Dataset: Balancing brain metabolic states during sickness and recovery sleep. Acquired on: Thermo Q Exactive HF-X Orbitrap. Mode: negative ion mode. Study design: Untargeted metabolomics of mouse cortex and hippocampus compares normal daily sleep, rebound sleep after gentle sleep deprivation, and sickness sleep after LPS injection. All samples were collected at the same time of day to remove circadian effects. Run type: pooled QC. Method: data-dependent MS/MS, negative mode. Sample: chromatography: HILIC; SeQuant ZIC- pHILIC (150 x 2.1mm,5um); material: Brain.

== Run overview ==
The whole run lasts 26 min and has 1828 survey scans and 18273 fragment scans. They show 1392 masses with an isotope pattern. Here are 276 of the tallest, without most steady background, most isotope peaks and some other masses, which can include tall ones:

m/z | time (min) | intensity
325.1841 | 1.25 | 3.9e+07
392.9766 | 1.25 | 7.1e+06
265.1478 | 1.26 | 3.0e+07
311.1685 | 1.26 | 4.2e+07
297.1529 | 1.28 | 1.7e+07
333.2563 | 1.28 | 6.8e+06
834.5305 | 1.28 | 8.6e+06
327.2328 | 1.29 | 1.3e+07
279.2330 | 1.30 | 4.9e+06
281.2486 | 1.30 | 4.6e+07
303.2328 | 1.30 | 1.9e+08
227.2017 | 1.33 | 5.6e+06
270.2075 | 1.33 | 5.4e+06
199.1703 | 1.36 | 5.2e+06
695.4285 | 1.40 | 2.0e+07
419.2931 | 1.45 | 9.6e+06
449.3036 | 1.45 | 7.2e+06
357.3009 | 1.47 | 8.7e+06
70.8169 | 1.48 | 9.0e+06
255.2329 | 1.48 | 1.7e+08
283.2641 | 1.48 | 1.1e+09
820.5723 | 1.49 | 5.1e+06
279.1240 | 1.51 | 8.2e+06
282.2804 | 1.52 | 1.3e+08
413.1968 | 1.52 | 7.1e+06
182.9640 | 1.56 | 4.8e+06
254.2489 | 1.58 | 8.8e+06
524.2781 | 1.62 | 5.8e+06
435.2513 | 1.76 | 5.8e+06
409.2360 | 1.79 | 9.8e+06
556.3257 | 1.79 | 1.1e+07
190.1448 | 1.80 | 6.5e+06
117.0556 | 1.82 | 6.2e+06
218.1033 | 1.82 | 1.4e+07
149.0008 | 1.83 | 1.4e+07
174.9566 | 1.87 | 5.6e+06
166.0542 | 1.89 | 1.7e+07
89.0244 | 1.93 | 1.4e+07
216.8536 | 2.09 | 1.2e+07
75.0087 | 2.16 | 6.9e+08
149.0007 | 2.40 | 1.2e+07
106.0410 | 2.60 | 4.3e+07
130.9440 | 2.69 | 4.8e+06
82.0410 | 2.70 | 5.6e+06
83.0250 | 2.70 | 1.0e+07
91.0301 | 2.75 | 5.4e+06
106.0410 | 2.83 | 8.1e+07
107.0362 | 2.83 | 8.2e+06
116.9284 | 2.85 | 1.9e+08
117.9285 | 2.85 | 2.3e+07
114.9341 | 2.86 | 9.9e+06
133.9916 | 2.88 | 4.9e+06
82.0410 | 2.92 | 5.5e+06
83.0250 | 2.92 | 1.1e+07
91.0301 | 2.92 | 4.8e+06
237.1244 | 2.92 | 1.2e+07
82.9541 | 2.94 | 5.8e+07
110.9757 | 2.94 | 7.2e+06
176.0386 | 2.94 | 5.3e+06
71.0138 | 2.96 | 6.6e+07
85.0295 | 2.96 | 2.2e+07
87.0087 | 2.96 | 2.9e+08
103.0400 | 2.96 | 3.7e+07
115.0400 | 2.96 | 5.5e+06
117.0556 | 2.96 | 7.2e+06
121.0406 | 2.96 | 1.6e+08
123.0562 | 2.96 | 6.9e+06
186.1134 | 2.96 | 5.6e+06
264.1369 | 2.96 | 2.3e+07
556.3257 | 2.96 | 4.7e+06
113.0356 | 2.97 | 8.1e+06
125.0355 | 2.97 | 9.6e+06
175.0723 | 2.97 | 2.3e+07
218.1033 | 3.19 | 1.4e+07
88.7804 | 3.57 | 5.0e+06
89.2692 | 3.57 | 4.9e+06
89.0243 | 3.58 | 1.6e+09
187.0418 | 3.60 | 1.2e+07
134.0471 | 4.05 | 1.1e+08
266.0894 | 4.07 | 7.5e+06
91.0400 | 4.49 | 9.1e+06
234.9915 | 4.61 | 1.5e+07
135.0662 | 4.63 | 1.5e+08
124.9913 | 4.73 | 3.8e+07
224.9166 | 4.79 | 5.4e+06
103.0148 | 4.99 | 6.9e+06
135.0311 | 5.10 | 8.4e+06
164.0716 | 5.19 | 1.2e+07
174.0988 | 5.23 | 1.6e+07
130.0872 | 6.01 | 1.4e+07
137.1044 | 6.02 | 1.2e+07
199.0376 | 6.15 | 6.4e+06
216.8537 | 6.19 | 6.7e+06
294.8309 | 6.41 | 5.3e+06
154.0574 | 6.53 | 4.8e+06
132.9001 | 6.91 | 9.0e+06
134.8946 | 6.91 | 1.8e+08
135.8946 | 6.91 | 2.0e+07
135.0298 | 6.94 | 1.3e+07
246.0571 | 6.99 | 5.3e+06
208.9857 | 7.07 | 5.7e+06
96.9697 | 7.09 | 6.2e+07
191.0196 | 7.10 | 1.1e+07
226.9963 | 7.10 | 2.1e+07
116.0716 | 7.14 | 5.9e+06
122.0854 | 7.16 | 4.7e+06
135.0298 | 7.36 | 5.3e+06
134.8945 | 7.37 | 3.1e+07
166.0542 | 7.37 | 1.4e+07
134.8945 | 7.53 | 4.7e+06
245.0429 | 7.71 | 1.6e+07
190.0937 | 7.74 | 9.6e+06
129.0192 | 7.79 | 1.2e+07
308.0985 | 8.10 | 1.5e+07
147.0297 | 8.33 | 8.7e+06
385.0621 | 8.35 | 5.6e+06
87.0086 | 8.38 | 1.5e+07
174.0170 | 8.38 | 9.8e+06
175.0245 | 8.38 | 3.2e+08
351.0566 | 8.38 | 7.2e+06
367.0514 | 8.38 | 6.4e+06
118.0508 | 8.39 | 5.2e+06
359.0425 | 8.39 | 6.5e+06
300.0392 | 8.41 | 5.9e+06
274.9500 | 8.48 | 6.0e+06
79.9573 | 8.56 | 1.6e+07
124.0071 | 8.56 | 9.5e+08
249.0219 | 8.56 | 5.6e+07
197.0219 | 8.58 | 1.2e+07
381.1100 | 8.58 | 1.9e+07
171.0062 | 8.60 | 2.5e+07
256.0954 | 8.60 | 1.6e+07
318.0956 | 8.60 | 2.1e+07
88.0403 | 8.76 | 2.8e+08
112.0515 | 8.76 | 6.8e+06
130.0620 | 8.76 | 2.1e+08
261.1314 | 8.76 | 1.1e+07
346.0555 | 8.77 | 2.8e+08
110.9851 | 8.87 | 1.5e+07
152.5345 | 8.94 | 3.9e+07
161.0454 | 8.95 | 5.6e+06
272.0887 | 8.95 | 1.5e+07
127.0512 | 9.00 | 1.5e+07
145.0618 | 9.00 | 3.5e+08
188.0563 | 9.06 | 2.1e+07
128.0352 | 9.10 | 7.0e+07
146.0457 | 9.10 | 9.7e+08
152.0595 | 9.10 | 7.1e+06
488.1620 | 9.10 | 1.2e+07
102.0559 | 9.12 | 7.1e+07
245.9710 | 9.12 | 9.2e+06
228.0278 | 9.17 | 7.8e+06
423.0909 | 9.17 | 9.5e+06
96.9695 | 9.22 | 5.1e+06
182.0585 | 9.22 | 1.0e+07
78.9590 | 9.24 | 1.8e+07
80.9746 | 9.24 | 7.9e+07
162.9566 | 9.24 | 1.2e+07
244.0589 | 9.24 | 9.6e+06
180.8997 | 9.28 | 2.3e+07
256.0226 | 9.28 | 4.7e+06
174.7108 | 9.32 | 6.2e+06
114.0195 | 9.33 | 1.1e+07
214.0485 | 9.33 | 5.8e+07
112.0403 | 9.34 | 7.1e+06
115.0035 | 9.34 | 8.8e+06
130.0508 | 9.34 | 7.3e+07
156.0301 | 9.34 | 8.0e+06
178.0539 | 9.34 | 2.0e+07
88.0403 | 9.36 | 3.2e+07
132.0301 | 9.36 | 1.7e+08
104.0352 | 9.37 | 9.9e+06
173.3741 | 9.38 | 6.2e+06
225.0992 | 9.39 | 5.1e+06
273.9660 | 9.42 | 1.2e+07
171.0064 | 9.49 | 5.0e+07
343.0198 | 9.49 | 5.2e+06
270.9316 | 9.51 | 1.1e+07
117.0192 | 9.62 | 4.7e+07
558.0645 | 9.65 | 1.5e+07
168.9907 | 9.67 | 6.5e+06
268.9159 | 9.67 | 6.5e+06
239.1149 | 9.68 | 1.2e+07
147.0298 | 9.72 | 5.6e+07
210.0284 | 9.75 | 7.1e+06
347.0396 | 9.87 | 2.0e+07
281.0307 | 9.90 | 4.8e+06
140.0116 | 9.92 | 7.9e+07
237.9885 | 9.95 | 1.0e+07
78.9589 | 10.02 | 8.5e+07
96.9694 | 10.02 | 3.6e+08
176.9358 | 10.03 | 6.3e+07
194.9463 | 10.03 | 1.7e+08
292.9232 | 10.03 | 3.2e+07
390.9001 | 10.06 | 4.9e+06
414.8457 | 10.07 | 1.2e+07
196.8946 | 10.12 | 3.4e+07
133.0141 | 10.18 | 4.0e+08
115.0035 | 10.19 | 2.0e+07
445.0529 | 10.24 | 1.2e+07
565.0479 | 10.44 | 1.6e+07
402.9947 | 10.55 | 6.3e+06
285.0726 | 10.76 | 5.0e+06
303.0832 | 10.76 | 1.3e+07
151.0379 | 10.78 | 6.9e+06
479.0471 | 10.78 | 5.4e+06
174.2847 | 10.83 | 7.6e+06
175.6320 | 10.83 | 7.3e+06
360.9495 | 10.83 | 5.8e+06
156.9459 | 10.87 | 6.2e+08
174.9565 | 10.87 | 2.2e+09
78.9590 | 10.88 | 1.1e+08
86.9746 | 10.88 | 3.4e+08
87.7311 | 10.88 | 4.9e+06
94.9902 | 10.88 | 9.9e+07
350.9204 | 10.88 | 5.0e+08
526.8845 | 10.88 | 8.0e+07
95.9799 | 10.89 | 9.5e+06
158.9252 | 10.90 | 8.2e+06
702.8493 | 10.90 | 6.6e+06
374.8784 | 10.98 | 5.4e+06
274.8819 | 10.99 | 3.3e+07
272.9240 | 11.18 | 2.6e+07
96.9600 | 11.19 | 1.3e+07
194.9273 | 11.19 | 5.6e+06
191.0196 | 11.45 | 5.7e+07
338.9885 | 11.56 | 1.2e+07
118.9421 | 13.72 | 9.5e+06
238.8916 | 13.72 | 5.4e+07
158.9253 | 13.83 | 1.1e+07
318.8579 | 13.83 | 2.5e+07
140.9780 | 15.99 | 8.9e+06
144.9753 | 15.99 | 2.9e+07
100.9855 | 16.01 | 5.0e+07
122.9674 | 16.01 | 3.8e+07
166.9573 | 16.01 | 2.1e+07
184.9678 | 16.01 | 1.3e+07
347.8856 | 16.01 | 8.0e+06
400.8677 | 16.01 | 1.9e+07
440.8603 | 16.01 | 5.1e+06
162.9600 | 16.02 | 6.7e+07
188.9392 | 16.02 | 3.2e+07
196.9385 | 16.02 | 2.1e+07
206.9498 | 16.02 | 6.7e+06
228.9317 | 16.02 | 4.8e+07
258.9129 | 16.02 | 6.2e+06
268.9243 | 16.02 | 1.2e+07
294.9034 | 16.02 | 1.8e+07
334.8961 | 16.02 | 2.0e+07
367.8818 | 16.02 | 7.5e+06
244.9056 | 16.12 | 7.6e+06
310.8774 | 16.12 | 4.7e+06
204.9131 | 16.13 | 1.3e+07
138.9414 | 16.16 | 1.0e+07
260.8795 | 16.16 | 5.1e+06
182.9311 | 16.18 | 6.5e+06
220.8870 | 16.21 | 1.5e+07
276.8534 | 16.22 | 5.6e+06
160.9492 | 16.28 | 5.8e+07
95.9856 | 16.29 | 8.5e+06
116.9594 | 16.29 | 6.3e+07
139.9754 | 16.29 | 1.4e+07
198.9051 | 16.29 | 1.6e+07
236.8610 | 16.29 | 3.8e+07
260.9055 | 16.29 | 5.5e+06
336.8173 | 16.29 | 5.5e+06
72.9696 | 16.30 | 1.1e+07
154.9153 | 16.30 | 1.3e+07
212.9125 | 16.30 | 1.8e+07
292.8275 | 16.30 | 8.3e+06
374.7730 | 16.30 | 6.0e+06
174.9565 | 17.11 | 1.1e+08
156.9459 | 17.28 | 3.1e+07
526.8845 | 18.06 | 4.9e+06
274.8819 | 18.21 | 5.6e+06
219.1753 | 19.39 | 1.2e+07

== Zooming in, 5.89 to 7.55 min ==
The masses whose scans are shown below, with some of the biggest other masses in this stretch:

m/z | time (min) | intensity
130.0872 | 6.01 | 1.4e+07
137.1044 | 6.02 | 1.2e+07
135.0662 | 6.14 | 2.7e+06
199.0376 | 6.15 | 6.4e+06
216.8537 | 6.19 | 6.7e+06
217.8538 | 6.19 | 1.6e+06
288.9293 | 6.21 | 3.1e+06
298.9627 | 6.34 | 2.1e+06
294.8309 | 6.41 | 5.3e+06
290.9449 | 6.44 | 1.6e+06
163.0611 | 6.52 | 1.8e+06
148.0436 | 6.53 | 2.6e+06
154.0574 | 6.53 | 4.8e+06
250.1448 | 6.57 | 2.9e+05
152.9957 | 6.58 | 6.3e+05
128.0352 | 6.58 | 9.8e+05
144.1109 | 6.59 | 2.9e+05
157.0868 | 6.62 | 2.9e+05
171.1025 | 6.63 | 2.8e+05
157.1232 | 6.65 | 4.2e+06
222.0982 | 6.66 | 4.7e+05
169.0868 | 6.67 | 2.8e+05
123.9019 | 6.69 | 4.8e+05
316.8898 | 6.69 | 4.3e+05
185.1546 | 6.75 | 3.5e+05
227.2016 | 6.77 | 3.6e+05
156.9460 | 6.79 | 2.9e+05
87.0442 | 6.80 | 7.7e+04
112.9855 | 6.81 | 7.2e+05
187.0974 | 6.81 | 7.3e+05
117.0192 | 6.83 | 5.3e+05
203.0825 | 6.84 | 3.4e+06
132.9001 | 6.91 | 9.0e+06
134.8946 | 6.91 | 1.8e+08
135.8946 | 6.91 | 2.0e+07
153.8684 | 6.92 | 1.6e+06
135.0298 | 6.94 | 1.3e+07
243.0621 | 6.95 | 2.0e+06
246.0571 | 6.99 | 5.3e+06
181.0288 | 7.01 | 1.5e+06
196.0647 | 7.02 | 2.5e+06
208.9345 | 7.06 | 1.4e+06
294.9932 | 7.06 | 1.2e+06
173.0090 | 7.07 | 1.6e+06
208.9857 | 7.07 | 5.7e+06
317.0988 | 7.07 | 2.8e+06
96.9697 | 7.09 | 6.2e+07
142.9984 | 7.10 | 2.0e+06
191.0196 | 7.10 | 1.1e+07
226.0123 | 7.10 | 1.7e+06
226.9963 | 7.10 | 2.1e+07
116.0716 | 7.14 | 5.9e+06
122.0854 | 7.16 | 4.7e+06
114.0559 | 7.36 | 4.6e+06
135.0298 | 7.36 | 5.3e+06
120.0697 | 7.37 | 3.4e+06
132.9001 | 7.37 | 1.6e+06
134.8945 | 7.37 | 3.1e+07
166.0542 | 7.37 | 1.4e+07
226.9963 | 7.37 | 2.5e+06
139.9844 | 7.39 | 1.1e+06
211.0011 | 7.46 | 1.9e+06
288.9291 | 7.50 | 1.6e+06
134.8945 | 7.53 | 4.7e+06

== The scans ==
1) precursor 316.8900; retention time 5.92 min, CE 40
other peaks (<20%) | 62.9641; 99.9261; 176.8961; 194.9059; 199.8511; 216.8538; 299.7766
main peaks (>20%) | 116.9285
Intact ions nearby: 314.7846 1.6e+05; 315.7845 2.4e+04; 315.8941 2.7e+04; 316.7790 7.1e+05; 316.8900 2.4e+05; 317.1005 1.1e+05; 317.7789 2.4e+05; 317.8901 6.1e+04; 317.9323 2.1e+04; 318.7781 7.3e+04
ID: Reads as inorganic or metal-containing ion. Confidence 0.80. The spectrum may be mixed.

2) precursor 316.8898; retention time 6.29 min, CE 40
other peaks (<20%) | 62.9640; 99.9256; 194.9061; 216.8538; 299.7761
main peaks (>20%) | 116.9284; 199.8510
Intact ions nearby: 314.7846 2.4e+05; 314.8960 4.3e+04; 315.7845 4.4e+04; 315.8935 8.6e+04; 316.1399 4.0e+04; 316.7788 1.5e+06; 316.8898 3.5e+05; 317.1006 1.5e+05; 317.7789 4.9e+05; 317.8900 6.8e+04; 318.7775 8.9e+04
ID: Reads as inorganic or metal-containing ion. Confidence 0.80. The spectrum may be mixed.

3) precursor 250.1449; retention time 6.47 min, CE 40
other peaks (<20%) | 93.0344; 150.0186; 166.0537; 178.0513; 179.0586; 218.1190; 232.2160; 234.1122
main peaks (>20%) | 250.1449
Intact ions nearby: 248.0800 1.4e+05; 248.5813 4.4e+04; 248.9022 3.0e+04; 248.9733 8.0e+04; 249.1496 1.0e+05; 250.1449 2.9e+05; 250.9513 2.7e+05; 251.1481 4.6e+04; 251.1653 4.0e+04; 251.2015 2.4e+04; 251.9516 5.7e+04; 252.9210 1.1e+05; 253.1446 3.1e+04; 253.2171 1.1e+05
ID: C14H20NO3-; most likely C14H21NO3 as [M-H]-. No structure assigned. Confidence 0.88.
Assigned peaks: 250.1449: precursor; 218.1190: C13H16NO2- loss of CH4O; 179.0586: C9H9NO3-•; 178.0513: C9H8NO3- loss of C5H12; 150.0186: C7H4NO3- loss of C7H16; 93.0344: C6H5O- loss of C8H15NO2

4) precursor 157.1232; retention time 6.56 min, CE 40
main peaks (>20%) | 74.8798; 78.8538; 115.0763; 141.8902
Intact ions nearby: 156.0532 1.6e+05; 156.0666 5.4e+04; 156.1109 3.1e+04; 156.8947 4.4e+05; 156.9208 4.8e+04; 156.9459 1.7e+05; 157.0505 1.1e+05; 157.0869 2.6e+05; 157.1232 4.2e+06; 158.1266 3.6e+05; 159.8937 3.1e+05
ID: C9H17O2-; most likely C9H18O2 as [M-H]-. No structure assigned. Some main peaks are unassigned, so the spectrum may be mixed.

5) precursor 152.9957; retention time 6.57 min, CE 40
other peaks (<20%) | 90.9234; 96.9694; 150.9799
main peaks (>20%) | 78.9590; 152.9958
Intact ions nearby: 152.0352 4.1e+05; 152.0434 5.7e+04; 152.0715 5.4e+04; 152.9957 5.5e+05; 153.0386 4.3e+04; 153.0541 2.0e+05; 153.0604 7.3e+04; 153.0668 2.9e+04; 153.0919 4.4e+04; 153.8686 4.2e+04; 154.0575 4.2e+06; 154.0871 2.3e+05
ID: Reads as inorganic or metal-containing ion. Confidence 0.80.

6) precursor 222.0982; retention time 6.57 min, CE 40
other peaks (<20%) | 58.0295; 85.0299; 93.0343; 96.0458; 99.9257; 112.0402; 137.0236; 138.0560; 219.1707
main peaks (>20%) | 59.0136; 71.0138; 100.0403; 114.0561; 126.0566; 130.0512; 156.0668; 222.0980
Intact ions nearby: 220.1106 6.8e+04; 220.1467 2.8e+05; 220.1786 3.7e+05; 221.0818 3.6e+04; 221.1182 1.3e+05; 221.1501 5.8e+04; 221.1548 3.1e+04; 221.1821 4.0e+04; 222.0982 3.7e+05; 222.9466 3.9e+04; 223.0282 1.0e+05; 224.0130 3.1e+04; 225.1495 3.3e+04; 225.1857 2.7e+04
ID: C8H16NO6-; most likely C8H17NO6 as [M-H]-. No structure assigned. Confidence 0.98. Likely class: Organooxygen compounds.
Assigned peaks: 222.0980: precursor; 156.0668: C7H10NO3-; 138.0560: C7H8NO2-; 137.0236: C7H5O3-; 130.0512: C5H8NO3- loss of C3H8O3; 126.0566: C6H8NO2-; 114.0561: C5H8NO2- loss of C3H8O4; 112.0402: C5H6NO2-; 100.0403: C4H6NO2- loss of C4H10O4; 96.0458: C5H6NO-; 93.0343: C6H5O-; 85.0299: C4H5O2- loss of C4H11NO4; 71.0138: C3H3O2- loss of C5H13NO4; 59.0136: C2H3O2- loss of C6H13NO4; 58.0295: C2H4NO- loss of C6H12O5
Structure candidates for C8H17NO6 [M-H]-, most likely first: N-(1,3,4,5,6-pentahydroxyhexan-2-yl)acetamide, CC(=O)NC(CO)C(O)C(O)C(O)CO: 0.41; N-[(2S,3R,4R,5R)-2,3,4,5,6-pentahydroxyhexyl]acetamide, CC(=O)NCC(O)C(O)C(O)C(O)CO: 0.03; CC(=O)NC(CO)C(O)C(CO)OCO: 0.03; something else: 0.53

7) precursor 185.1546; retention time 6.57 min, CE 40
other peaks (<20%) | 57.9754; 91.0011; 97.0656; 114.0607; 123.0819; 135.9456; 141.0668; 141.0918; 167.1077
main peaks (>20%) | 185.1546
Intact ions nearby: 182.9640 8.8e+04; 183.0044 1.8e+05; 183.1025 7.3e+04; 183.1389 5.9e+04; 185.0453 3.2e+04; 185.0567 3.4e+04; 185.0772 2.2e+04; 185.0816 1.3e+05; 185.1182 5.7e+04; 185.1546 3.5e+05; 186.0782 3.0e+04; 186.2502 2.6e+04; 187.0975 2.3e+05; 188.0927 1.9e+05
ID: C11H21O2-; most likely C11H22O2 as [M-H]-. No structure assigned.

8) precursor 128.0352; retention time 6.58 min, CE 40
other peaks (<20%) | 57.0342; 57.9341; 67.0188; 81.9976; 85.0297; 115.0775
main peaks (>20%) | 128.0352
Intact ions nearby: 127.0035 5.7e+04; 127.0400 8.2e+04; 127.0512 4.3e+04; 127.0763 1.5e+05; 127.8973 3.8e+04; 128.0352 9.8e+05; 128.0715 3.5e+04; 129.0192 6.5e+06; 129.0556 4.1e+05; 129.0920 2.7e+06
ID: The ion is C5H6NO3-. Confidence 0.99.
Assigned peaks: 128.0352: precursor; 85.0297: C4H5O2- loss of HNCO; 67.0188: C4H3O- loss of CH3NO2; 57.0342: C3H5O- loss of C2HNO2

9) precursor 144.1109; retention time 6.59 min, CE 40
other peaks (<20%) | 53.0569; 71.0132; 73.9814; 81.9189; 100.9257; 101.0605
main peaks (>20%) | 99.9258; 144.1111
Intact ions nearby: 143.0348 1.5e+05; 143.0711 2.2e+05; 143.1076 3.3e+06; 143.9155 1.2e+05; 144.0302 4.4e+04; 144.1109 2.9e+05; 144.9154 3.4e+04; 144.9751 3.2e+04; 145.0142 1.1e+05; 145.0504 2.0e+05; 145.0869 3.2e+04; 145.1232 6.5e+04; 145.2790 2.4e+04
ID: Tentative composition C8H15O2-. The selected precursor is its M+1 isotope peak.

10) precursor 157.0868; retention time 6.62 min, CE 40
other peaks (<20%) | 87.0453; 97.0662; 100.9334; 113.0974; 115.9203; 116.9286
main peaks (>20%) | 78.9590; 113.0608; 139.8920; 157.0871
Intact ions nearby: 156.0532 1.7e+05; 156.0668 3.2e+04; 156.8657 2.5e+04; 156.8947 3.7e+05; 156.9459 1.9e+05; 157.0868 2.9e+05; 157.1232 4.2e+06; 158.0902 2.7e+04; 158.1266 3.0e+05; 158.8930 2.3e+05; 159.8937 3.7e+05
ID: C8H13O3-; most likely C8H14O3 as [M-H]-. No structure assigned. The spectrum may be mixed.

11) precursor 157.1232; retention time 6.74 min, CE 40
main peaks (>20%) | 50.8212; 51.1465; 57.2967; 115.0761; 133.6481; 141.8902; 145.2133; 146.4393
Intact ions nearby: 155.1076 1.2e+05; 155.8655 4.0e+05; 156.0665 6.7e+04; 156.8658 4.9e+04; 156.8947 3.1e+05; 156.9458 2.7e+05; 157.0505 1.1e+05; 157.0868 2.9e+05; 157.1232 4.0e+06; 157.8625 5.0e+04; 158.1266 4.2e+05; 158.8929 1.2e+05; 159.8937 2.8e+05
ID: The ion is C9H17O2-. A better scan would help confirm this. Some main peaks are unassigned, so the spectrum may be mixed.

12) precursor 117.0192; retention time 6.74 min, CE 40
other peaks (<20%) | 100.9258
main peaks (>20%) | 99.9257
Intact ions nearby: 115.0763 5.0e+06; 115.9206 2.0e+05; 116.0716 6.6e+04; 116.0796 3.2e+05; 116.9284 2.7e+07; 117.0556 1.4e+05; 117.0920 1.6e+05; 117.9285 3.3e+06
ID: The ion is C4H5O4-. The spectrum may be mixed.

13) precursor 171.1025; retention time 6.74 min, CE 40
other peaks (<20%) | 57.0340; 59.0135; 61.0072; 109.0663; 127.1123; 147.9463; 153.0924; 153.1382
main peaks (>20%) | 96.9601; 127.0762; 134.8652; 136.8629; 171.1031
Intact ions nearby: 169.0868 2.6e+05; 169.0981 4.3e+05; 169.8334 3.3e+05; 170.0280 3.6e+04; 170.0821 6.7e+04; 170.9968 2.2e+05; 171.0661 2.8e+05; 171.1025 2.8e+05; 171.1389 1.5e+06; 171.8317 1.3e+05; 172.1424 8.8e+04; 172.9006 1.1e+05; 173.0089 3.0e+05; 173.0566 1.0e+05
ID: Tentative composition C9H15O3-. The spectrum may be mixed.

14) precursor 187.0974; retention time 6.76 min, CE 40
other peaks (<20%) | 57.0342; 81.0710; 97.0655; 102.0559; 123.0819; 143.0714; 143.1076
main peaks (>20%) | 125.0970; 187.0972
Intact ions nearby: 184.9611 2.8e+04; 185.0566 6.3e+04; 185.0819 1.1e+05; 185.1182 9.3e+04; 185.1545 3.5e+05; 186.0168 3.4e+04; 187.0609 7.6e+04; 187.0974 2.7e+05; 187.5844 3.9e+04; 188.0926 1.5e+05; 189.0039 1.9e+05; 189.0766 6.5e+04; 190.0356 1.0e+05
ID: Azelaic acid, C9H16O4, [M-H]-, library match (level 2). SMILES O=C(O)CCCCCCCC(=O)O. Belongs to Lipids and lipid-like molecules > Fatty Acyls.
Assigned peaks: 187.0972: precursor; 143.1076: C8H15O2- loss of CO2; 125.0970: C8H13O- loss of CH2O3; 123.0819: C8H11O- loss of CH2O2 + H2O; 97.0655: C6H9O- loss of C3H6O3; 57.0342: C3H5O- loss of C6H10O3

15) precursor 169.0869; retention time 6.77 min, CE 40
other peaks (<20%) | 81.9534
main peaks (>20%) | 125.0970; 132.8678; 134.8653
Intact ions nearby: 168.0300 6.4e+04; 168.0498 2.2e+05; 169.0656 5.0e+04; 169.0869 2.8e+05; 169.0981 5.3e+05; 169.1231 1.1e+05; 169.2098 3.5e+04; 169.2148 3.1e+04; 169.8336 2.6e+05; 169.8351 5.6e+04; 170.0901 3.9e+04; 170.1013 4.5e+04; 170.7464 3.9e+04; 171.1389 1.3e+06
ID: The ion is C9H13O3-. A better scan would help confirm this. The spectrum may be mixed.

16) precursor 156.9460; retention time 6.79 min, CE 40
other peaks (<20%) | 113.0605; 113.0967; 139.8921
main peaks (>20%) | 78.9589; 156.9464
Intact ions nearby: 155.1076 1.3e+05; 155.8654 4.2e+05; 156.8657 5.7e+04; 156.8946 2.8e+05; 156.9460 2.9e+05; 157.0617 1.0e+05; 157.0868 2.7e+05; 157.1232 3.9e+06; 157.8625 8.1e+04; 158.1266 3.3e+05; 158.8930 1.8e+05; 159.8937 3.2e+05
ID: The ion is CH3O5P2-. This ion alone may not settle the call. The spectrum may be mixed.

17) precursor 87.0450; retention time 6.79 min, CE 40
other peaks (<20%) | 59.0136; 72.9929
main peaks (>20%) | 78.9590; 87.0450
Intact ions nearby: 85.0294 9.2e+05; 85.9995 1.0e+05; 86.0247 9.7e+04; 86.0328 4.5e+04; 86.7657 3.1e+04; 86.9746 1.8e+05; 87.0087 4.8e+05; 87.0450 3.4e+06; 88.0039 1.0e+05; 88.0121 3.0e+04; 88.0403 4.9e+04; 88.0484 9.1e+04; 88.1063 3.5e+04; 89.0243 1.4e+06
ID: C4H7O2-; most likely C4H8O2 as [M-H]-. No structure assigned.

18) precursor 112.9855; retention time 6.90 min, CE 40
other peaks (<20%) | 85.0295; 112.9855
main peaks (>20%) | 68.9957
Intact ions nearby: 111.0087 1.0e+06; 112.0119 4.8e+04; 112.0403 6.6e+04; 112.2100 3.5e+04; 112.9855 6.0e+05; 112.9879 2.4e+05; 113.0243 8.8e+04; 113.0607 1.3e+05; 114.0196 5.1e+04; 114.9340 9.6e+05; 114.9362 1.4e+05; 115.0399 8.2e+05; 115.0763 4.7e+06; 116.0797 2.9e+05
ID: [M-H]- of C2HF3O2; a weak lead is Trifluoroacetic acid, O=C(O)C(F)(F)F or something close to it. Confidence 0.52. Likely class: Carboxylic acids and derivatives.
Assigned peaks: 112.9855: precursor; 68.9957: CF3- loss of CO2
Structure candidates for C2HF3O2 [M-H]-, most likely first: Trifluoroacetic acid, O=C(O)C(F)(F)F: 0.49; something else: 0.51

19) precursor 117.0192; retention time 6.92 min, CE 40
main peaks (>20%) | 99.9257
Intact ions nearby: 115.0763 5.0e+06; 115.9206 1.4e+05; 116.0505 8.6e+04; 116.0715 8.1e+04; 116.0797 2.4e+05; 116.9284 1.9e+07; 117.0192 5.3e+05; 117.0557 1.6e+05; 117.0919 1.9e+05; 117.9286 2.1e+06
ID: The ion is C4H5O4-. The spectrum may be mixed.

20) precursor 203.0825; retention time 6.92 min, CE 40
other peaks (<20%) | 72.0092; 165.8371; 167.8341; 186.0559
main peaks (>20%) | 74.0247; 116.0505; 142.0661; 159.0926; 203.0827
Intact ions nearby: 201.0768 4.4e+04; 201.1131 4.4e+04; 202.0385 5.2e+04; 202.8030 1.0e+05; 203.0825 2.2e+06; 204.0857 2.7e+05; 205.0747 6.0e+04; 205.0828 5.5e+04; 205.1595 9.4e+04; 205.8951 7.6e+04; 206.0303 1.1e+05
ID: Putatively Tryptophan (C11H12N2O2, [M-H]-): NC(Cc1c[nH]c2ccccc12)C(=O)O. Belongs to Organoheterocyclic compounds / Indoles and derivatives.
Assigned peaks: 203.0827: precursor; 186.0559: C11H8NO2- loss of NH3; 159.0926: C10H11N2- loss of CO2; 142.0661: C10H8N- loss of CH3NO2; 116.0505: C8H6N- (*c1c[nH]c2ccccc12); 74.0247: C2H4NO2- glycinate; 72.0092: C2H2NO2- loss of C9H9N

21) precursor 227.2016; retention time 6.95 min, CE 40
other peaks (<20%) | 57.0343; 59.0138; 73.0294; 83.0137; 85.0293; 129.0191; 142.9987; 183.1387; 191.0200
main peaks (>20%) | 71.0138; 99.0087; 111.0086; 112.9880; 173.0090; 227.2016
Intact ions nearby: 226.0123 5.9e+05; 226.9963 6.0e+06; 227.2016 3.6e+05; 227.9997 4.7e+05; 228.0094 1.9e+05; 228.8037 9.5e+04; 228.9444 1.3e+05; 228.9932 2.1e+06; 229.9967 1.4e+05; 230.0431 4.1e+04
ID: C14H27O2-; most likely C14H28O2 as [M-H]-. No structure assigned. Some main peaks are unassigned, so the spectrum may be mixed. The spectrum may be mixed.

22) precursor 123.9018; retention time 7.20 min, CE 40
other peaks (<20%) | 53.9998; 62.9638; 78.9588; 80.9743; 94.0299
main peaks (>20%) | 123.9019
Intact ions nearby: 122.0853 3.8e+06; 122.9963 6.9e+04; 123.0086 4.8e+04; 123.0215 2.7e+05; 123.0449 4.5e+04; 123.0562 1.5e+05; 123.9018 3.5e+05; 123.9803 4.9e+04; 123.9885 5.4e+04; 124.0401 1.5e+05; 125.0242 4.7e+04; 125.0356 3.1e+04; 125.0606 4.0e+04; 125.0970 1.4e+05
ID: Reads as inorganic or metal-containing ion. Confidence 0.80.

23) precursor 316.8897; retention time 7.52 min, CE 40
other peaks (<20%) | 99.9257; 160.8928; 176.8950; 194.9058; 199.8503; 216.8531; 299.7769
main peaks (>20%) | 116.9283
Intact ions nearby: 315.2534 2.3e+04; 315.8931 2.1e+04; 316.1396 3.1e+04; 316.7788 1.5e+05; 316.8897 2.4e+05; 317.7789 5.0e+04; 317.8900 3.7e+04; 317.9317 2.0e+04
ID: Reads as inorganic or metal-containing ion. Confidence 0.80.

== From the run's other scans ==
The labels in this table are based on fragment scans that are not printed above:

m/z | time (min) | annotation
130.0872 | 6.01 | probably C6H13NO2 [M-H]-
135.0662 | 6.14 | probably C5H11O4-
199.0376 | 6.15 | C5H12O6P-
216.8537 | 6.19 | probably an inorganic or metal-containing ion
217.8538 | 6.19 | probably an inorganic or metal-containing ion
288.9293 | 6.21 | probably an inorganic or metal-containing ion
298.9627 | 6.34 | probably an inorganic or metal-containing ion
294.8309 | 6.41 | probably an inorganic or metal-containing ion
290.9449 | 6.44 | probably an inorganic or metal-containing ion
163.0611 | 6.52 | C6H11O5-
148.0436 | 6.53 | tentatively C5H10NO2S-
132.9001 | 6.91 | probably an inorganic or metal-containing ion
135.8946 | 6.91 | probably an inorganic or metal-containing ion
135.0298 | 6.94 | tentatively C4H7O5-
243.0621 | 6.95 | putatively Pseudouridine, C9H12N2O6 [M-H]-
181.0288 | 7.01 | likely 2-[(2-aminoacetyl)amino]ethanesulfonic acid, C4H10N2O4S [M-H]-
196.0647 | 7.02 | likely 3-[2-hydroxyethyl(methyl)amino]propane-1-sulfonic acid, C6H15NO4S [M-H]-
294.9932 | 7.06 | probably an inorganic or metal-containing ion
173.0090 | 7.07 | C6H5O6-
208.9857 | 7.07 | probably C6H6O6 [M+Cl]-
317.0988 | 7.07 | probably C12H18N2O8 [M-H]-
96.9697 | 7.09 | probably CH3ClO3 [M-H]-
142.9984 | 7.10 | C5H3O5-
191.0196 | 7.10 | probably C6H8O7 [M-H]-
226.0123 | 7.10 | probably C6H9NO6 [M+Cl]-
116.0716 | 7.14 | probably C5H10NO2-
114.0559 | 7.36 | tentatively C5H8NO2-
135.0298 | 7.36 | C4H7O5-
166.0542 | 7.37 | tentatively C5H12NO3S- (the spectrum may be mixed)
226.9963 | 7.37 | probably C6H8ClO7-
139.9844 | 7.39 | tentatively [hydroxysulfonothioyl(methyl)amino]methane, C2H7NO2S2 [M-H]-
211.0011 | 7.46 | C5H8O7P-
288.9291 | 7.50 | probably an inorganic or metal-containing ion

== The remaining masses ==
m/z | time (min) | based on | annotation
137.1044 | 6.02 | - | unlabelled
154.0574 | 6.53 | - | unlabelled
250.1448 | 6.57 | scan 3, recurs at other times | probably C14H21NO3 [M-H]- (perhaps background, or a peak's tail)
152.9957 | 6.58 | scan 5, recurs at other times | probably an inorganic or metal-containing ion (perhaps background, or a peak's tail)
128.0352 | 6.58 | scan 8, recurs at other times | C5H6NO3- (perhaps background, or a peak's tail)
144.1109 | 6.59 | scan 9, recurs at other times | perhaps an isotope peak of C8H15O2- (perhaps background, or a peak's tail)
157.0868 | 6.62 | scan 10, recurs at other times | probably C8H14O3 [M-H]- (the spectrum may be mixed) (perhaps background, or a peak's tail)
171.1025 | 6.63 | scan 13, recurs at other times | tentatively C9H15O3- (the spectrum may be mixed) (perhaps background, or a peak's tail)
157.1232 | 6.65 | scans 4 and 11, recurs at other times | probably C9H18O2 [M-H]- (the spectrum may be mixed) (perhaps background, or a peak's tail)
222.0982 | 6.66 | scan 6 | probably C8H17NO6 [M-H]-
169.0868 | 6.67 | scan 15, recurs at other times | probably C9H13O3- (the spectrum may be mixed) (perhaps background, or a peak's tail)
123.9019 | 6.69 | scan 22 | probably an inorganic or metal-containing ion
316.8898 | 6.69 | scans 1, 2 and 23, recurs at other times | probably an inorganic or metal-containing ion (perhaps background, or a peak's tail)
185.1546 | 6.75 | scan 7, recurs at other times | probably C11H22O2 [M-H]- (perhaps background, or a peak's tail)
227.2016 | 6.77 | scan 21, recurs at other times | probably C14H28O2 [M-H]- (the spectrum may be mixed) (perhaps background, or a peak's tail)
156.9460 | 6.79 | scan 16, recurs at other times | probably CH3O5P2- (the spectrum may be mixed) (perhaps background, or a peak's tail)
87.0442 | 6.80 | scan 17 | probably C4H8O2 [M-H]-
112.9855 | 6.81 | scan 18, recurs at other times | tentatively Trifluoroacetic acid or an isomer, C2HF3O2 [M-H]-, usually a lab contaminant (perhaps background, or a peak's tail)
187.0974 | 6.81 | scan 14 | putatively Azelaic acid, C9H16O4 [M-H]-
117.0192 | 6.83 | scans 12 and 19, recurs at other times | probably C4H5O4- (the spectrum may be mixed) (perhaps background, or a peak's tail)
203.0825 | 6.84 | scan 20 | putatively Tryptophan, C11H12N2O2 [M-H]-
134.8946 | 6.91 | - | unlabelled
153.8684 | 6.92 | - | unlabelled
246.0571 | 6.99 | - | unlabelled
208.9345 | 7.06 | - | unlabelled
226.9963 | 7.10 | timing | probably [M+Cl]- of the molecule that gives 191.0196 (C6H8O7)
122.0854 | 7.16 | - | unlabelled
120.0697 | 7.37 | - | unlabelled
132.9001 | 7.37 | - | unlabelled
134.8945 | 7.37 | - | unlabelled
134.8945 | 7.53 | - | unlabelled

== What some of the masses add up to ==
- At 7.10 min, 2 masses probably come from one molecule, C6H8O7: 191.0196 [M-H]- and 226.9963 [M+Cl]-.